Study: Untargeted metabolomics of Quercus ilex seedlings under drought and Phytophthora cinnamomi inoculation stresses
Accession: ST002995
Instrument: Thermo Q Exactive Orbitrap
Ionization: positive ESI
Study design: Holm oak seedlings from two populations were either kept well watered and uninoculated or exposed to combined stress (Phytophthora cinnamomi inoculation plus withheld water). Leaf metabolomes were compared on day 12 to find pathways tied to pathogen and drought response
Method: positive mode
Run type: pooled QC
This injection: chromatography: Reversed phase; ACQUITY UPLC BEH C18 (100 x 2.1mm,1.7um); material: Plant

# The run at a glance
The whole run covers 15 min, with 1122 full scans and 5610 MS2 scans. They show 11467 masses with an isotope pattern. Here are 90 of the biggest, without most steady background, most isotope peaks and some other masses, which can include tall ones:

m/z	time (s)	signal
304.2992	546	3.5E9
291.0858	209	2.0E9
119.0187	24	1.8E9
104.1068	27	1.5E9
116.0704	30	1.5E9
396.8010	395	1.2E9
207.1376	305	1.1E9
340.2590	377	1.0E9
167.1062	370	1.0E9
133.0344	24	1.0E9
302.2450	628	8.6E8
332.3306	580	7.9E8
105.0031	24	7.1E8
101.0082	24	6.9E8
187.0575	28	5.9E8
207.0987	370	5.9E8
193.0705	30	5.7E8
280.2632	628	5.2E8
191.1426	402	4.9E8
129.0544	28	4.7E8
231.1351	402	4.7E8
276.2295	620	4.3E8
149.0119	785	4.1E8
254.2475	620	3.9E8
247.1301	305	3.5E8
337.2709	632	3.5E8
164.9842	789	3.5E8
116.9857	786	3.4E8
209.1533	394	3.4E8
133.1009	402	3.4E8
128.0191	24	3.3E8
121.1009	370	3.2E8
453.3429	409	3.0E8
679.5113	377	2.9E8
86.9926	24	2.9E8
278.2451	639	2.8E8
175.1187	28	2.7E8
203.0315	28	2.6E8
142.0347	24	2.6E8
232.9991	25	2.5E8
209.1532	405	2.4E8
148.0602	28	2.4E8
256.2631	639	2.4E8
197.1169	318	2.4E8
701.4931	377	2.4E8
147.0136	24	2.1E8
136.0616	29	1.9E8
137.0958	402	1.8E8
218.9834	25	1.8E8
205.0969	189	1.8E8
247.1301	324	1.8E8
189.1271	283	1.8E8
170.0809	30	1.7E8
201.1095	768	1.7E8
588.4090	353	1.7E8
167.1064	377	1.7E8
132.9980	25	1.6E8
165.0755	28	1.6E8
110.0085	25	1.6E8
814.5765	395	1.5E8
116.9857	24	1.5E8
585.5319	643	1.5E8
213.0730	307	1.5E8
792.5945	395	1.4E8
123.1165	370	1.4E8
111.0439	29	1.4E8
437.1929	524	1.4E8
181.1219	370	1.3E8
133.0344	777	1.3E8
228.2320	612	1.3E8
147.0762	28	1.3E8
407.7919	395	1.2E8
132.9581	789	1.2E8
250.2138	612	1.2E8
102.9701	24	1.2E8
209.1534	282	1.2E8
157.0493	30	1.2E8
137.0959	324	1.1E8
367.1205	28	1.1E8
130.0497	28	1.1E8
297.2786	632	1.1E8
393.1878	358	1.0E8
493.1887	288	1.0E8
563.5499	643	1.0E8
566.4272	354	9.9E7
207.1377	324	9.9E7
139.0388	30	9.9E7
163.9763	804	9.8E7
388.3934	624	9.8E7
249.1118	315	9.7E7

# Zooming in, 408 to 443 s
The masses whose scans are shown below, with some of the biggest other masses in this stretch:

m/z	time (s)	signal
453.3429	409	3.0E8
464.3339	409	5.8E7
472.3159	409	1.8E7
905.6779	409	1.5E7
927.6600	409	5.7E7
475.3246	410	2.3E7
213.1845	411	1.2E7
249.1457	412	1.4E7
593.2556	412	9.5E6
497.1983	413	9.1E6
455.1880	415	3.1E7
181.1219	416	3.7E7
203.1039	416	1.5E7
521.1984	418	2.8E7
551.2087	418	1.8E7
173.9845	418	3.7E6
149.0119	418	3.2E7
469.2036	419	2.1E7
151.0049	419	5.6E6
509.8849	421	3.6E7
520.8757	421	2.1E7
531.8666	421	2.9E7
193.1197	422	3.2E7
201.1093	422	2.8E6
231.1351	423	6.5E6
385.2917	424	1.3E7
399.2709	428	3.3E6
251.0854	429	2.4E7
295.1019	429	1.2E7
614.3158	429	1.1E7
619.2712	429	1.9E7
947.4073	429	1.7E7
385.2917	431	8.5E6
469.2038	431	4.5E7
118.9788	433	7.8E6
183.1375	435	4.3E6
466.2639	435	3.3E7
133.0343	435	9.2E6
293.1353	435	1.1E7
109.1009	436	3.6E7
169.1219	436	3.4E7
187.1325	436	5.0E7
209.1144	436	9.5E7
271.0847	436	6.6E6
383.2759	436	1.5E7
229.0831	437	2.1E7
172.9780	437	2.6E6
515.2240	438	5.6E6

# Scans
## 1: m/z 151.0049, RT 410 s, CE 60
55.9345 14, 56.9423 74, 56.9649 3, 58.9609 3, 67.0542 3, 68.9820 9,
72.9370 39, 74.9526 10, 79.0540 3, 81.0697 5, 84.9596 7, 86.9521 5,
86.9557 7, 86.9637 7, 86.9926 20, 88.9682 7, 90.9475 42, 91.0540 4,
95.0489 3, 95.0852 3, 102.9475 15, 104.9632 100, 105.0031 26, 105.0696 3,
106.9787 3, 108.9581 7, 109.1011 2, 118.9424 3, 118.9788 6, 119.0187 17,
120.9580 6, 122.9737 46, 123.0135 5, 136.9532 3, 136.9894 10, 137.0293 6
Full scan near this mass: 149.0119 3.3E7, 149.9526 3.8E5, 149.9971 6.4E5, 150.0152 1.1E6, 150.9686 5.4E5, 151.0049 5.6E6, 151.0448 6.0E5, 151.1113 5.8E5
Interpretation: Reads as inorganic or metal-containing ion. Confidence 0.80.

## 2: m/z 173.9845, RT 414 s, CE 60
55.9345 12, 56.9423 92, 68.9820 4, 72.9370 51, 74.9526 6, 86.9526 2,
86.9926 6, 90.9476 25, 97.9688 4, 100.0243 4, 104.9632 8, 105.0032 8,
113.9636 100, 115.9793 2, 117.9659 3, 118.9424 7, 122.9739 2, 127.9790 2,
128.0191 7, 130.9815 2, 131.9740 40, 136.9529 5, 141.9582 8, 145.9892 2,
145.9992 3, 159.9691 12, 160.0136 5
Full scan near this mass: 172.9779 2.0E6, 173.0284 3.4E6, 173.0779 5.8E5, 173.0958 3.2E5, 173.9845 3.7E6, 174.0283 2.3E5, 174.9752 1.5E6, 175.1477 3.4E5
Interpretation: Reads as inorganic or metal-containing ion. Confidence 0.80.

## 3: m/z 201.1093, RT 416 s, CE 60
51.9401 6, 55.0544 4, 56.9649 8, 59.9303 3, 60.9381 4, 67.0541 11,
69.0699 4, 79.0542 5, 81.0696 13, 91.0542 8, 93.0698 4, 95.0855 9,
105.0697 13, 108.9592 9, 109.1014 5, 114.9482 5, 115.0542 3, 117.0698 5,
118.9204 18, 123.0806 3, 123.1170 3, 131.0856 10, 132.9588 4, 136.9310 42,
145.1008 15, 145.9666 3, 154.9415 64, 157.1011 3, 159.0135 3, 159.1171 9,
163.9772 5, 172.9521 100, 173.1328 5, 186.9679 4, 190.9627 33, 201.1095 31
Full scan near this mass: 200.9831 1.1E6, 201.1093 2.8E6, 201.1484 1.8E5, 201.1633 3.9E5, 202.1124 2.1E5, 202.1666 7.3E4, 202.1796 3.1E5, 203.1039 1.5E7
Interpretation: Reads as inorganic or metal-containing ion. Confidence 0.80.

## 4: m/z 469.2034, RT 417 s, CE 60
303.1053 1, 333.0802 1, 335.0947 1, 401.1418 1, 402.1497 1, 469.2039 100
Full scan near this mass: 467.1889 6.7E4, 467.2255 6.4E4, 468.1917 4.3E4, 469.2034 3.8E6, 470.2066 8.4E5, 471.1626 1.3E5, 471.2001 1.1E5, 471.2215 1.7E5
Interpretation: Likely formula C21H34O10 ([M+Na]+, ion C21H34NaO10+). Confidence 0.83.
Annotated peaks:
303.1053: C11H20NaO8+
335.0947: C11H20NaO10+
401.1418: C16H26NaO10+ (C5H8 lost)
469.2039: precursor

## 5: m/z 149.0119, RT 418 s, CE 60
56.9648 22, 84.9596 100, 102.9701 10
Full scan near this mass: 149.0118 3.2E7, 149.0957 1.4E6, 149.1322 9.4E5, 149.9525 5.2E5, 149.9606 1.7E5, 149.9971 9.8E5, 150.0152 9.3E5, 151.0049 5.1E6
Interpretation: Likely calcium adduct ion: CaC3H9O4+. Confidence 0.96.

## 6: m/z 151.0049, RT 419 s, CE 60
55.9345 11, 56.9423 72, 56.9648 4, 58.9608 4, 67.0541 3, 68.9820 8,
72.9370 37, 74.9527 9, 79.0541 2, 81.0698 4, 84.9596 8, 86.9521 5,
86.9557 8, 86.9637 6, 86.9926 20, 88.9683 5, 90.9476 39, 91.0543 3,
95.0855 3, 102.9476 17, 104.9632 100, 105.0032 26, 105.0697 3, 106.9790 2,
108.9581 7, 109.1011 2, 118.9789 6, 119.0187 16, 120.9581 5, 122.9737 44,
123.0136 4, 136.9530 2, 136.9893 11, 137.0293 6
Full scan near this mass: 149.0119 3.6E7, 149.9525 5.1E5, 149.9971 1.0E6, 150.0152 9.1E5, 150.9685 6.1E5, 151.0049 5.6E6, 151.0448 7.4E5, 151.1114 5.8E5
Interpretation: Reads as inorganic or metal-containing ion. Confidence 0.80.

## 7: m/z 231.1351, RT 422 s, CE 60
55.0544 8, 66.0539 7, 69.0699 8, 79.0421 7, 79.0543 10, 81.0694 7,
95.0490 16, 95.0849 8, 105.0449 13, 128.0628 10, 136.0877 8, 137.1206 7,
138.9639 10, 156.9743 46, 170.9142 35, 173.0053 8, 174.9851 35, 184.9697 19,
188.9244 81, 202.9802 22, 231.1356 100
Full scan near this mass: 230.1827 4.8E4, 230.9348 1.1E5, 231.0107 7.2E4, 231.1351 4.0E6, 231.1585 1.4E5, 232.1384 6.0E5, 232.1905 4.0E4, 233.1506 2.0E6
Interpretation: Reads as inorganic or metal-containing ion. This scan alone may not settle the call. Confidence 0.78.

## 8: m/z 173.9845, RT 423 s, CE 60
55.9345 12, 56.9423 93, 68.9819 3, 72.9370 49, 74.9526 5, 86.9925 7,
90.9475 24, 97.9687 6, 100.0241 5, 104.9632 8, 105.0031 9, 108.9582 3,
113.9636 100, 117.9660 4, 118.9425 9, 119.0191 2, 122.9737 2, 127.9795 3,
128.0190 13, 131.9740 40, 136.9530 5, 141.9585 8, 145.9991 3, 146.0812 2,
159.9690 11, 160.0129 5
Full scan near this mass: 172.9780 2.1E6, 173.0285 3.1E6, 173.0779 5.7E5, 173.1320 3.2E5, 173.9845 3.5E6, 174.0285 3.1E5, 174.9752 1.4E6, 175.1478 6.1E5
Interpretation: Reads as inorganic or metal-containing ion. Confidence 0.80.

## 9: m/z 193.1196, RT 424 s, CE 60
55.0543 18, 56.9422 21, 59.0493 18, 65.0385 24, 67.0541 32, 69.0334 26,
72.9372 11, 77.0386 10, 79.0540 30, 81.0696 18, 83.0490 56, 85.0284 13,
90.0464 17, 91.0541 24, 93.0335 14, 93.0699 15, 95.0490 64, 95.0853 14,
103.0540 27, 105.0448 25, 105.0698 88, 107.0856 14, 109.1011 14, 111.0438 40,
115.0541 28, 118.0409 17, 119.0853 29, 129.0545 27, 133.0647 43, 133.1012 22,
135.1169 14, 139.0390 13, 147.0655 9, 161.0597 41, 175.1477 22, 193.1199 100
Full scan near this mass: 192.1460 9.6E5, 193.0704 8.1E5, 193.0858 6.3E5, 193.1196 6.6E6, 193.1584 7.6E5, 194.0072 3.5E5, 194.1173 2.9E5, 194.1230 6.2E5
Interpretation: Likely formula C10H18O2 ([M+Na]+, ion C10H18NaO2+). Confidence 0.74.
Annotated peaks:
55.0543: C4H7+
59.0493: C3H7O+
65.0385: C5H5+
67.0541: C5H7+
69.0334: C4H5O+
77.0386: C6H5+
79.0540: C6H7+
81.0696: C6H9+
83.0490: C5H7O+
85.0284: C4H5O2+
91.0541: C7H7+
93.0699: C7H9+
95.0490: C6H7O+
95.0853: C7H11+ (C3H7NaO2 lost)
105.0698: C8H9+
107.0856: C8H11+
109.1011: C8H13+ (C2H5NaO2 lost)
119.0853: C9H11+
133.1012: C10H13+
135.1169: C10H15+
193.1199: precursor
Possible structures for C10H18O2 [M+Na]+ (probability):
0.41 Sobrerol, CC1=CCC(C(C)(C)O)CC1O
0.07 2-exo-hydroxy-1,8-cineole, CC1(C)OC2(C)CCC1CC2O
0.04 1,7,7-trimethylbicyclo[2.2.1]heptane-2,3-diol, CC1(C)C2CCC1(C)C(O)C2O
0.03 2-[(1S)-4-(hydroxymethyl)cyclohex-3-en-1-yl]propan-2-ol, CC(C)(O)C1CC=C(CO)CC1
0.03 CC1(C)C2CC(O)C(C)(O)C1C2
0.42 something else

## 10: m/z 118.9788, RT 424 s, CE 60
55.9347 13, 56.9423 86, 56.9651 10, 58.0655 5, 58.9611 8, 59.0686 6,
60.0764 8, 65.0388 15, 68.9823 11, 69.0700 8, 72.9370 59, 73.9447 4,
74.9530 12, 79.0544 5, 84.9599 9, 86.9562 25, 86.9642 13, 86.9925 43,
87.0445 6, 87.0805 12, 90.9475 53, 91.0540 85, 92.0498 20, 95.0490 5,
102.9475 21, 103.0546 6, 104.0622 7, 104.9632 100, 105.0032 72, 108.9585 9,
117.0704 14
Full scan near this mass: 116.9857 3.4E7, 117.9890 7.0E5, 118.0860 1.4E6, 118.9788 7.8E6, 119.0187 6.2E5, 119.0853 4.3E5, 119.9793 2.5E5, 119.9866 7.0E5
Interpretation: Reads as inorganic or metal-containing ion. Confidence 0.80.

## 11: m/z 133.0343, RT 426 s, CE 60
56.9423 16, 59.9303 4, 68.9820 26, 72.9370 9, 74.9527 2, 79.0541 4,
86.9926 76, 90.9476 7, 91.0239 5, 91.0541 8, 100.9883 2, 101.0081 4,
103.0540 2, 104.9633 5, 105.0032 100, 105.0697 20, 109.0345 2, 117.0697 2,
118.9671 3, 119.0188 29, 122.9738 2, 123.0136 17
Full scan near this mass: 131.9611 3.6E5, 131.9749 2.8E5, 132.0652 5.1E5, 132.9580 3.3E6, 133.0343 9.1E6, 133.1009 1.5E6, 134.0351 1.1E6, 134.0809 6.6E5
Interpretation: Likely magnesium adduct ion: MgC3H9O4+. Confidence 0.97.

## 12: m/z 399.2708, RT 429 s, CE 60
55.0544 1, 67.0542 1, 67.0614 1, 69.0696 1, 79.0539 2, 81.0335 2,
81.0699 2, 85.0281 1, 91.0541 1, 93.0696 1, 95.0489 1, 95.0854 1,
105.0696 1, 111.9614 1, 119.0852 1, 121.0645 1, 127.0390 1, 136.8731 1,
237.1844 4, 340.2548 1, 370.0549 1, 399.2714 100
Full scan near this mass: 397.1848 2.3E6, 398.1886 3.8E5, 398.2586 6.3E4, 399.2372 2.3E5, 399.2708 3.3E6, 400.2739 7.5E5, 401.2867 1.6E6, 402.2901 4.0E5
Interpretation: Tentative formulas, best first: C20H40NaO6+, score 0.09. Fragments with one fitting formula: 127.0390 C6H7O3+, 121.0645 C8H9O+, 119.0852 C9H11+, 105.0696 C8H9+, 95.0854 C7H11+, 95.0489 C6H7O+, 93.0696 C7H9+, 91.0541 C7H7+, 85.0281 C4H5O2+, 81.0699 C6H9+, 81.0335 C5H5O+, 79.0539 C6H7+, 69.0696 C5H9+, 67.0542 C5H7+, 55.0544 C4H7+. Possible markers: 91.0541 (benzyl or tropylium).

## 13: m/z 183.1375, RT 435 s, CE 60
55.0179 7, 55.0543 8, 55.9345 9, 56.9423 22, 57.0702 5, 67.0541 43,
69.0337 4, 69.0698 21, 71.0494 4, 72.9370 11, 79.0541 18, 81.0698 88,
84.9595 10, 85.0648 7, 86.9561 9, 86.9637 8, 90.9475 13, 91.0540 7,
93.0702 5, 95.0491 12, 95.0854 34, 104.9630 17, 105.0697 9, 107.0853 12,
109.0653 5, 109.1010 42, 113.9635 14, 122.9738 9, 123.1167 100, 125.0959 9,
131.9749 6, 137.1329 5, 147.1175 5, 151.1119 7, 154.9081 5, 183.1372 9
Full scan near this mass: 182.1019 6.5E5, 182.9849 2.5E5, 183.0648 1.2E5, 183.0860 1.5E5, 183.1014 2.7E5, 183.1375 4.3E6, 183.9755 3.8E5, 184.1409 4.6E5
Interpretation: Tentatively the lipid FA 10:2 methyl ester (C11H18O2, [M+H]+). Confidence 0.50.
Annotated peaks:
55.0179: C3H3O+
55.0543: C4H7+
57.0702: C4H9+
67.0541: C5H7+
69.0337: C4H5O+
69.0698: C5H9+
71.0494: C4H7O+
79.0541: C6H7+
81.0698: C6H9+
85.0648: C5H9O+ (C6H10O lost)
91.0540: C7H7+
93.0702: C7H9+ (C4H10O2 lost)
95.0491: C6H7O+ (C5H12O lost)
95.0854: C7H11+ (C4H8O2 lost)
105.0697: C8H9+
107.0853: C8H11+ (C3H8O2 lost)
109.0653: C7H9O+ (C4H10O lost)
109.1010: C8H13+ (C3H6O2 lost)
123.1167: C9H15+ (C2H4O2 lost)
125.0959: C8H13O+ (C3H6O lost)
137.1329: C10H17+ (CH2O2 lost)
147.1175: C11H15+ (2 H2O lost)
151.1119: C10H15O+ (CH4O lost)
183.1372: precursor

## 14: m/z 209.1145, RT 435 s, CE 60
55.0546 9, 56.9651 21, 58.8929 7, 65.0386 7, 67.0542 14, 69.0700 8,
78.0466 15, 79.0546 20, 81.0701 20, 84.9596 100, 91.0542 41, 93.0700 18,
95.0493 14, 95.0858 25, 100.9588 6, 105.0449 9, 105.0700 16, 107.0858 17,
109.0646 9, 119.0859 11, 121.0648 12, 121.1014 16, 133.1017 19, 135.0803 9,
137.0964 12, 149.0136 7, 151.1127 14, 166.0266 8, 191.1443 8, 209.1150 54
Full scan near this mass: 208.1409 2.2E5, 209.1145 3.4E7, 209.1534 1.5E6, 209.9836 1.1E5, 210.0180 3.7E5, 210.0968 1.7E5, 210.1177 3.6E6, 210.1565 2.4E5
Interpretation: Likely formula C10H18O3 ([M+Na]+, ion C10H18NaO3+). Confidence 0.71.
Annotated peaks:
55.0546: C4H7+
65.0386: C5H5+
67.0542: C5H7+
69.0700: C5H9+
78.0466: C6H6+•
79.0546: C6H7+
81.0701: C6H9+
91.0542: C7H7+
93.0700: C7H9+
95.0493: C6H7O+
95.0858: C7H11+
105.0700: C8H9+
107.0858: C8H11+
109.0646: C7H9O+
119.0859: C9H11+
121.0648: C8H9O+
121.1014: C9H13+
133.1017: C10H13+
135.0803: C9H11O+
137.0964: C9H13O+
209.1150: precursor
Possible structures for C10H18O3 [M+Na]+ (probability):
0.25 Epomediol, CC1(C)OC2(C)C(O)CC1CC2O
0.75 something else

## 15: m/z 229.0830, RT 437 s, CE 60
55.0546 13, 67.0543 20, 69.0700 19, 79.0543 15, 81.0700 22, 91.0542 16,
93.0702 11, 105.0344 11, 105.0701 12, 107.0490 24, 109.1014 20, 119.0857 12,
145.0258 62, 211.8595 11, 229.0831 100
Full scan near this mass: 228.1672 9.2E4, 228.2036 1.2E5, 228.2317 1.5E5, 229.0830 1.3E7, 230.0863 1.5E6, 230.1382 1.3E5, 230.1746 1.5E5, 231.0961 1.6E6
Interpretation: Likely formula C12H14O3 ([M+Na]+, ion C12H14NaO3+). This ion alone may not settle the call. Confidence 0.85.
Annotated peaks:
55.0546: C4H7+
67.0543: C5H7+
69.0700: C5H9+
79.0543: C6H7+
81.0700: C6H9+
91.0542: C7H7+
93.0702: C7H9+
105.0701: C8H9+
107.0490: C7H7O+
109.1014: C8H13+
119.0857: C9H11+
145.0258: C7H6NaO2+ (C5H8O lost)
229.0831: precursor

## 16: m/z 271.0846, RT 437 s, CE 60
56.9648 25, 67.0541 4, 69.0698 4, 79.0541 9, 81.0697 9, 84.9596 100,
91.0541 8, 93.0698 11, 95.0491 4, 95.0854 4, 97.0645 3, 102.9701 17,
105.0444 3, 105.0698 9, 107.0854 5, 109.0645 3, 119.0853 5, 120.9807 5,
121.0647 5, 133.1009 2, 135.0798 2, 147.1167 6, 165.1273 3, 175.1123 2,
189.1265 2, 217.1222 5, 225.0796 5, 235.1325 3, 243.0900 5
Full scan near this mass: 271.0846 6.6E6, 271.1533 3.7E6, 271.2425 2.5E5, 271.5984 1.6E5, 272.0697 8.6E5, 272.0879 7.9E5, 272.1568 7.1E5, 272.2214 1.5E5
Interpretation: Fragments with one fitting formula: 121.0647 C8H9O+, 105.0698 C8H9+, 93.0698 C7H9+, 91.0541 C7H7+, 81.0697 C6H9+, 79.0541 C6H7+.

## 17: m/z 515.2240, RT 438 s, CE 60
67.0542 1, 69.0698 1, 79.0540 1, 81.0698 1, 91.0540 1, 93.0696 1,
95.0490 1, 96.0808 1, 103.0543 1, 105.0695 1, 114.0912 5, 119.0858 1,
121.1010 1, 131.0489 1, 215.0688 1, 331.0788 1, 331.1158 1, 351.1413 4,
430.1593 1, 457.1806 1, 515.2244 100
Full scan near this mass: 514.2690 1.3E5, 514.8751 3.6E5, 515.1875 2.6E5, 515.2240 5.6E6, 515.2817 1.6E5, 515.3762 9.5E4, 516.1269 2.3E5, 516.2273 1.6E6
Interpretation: Likely formula C26H36O9 ([M+Na]+, ion C26H36NaO9+). This ion alone may not settle the call. Confidence 0.87.
Annotated peaks:
67.0542: C5H7+
69.0698: C5H9+
79.0540: C6H7+
81.0698: C6H9+
91.0540: C7H7+
93.0696: C7H9+
95.0490: C6H7O+
103.0543: C8H7+
105.0695: C8H9+
119.0858: C9H11+
121.1010: C9H13+
131.0489: C9H7O+
331.0788: C15H16NaO7+
331.1158: C16H20NaO6+
351.1413: C16H24NaO7+
430.1593: C21H27NaO8+•
515.2244: precursor

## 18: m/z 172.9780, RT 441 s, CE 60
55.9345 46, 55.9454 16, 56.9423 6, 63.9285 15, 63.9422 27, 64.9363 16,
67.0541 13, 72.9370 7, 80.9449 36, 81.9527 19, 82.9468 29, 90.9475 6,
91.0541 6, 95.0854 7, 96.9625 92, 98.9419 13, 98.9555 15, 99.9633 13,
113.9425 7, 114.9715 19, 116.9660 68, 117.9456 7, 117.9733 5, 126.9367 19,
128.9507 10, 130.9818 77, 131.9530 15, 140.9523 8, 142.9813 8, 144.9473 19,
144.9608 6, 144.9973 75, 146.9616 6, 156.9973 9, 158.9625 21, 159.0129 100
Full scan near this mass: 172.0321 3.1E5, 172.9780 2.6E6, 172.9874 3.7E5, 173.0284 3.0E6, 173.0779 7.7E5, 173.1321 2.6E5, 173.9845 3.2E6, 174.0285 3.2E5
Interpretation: Reads as inorganic or metal-containing ion. Confidence 0.80. The spectrum may be mixed.

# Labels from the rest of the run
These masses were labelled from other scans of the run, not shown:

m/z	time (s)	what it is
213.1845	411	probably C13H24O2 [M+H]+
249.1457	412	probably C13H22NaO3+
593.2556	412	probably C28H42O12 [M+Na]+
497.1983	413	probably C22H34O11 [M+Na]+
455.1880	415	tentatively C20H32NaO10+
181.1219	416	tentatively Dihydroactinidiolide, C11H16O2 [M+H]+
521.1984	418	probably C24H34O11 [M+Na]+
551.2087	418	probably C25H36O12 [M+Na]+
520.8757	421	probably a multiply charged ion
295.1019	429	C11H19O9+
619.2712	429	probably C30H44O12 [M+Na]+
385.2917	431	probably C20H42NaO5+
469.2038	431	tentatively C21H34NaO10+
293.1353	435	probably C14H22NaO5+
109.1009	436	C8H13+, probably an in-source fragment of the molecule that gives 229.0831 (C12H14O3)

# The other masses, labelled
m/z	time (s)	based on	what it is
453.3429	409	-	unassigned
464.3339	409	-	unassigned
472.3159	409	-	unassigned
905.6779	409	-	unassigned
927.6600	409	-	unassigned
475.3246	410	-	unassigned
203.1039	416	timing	probably [M+Na]+ of the molecule that gives 181.1219 (tentatively Dihydroactinidiolide)
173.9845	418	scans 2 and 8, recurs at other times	probably an inorganic or metal-containing ion (perhaps background, or a peak's tail)
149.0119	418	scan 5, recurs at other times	probably a calcium adduct ion (perhaps background, or a peak's tail)
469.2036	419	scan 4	probably C21H34O10 [M+Na]+
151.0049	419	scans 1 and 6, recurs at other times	probably an inorganic or metal-containing ion (perhaps background, or a peak's tail)
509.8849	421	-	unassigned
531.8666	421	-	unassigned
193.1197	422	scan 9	probably C10H18O2 [M+Na]+
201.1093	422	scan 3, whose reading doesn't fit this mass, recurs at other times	unassigned (perhaps background, or a peak's tail)
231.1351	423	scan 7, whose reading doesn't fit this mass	unassigned
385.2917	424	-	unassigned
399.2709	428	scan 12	unassigned
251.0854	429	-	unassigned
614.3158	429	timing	probably [M+NH4]+ of the molecule that gives 619.2712 (C30H44O12)
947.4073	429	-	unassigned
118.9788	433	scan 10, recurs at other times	probably an inorganic or metal-containing ion (perhaps background, or a peak's tail)
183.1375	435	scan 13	tentatively FA 10:2 methyl ester, C11H18O2 [M+H]+
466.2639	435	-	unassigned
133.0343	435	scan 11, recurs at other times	probably a magnesium adduct ion (perhaps background, or a peak's tail)
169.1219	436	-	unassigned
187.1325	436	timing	probably [M+H]+ of the molecule that gives 209.1144 (C10H18O3)
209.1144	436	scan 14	probably C10H18O3 [M+Na]+
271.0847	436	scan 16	unassigned
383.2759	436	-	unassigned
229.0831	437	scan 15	probably C12H14O3 [M+Na]+
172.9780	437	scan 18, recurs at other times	probably an inorganic or metal-containing ion (perhaps background, or a peak's tail)
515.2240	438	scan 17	probably C26H36O9 [M+Na]+

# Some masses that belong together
- At 416 s, 2 masses probably come from one molecule, tentatively Dihydroactinidiolide (C11H16O2): 181.1219 [M+H]+ and 203.1039 [M+Na]+.
- At 429 s, 2 masses probably come from one molecule, C30H44O12: 619.2712 [M+Na]+ and 614.3158 [M+NH4]+.
- At 436 s, 2 masses probably come from one molecule, C10H18O3: 209.1144 [M+Na]+ and 187.1325 [M+H]+.
- At 437 s, 2 masses probably come from one molecule, C12H14O3: 229.0831 [M+Na]+ and 109.1009 fragment.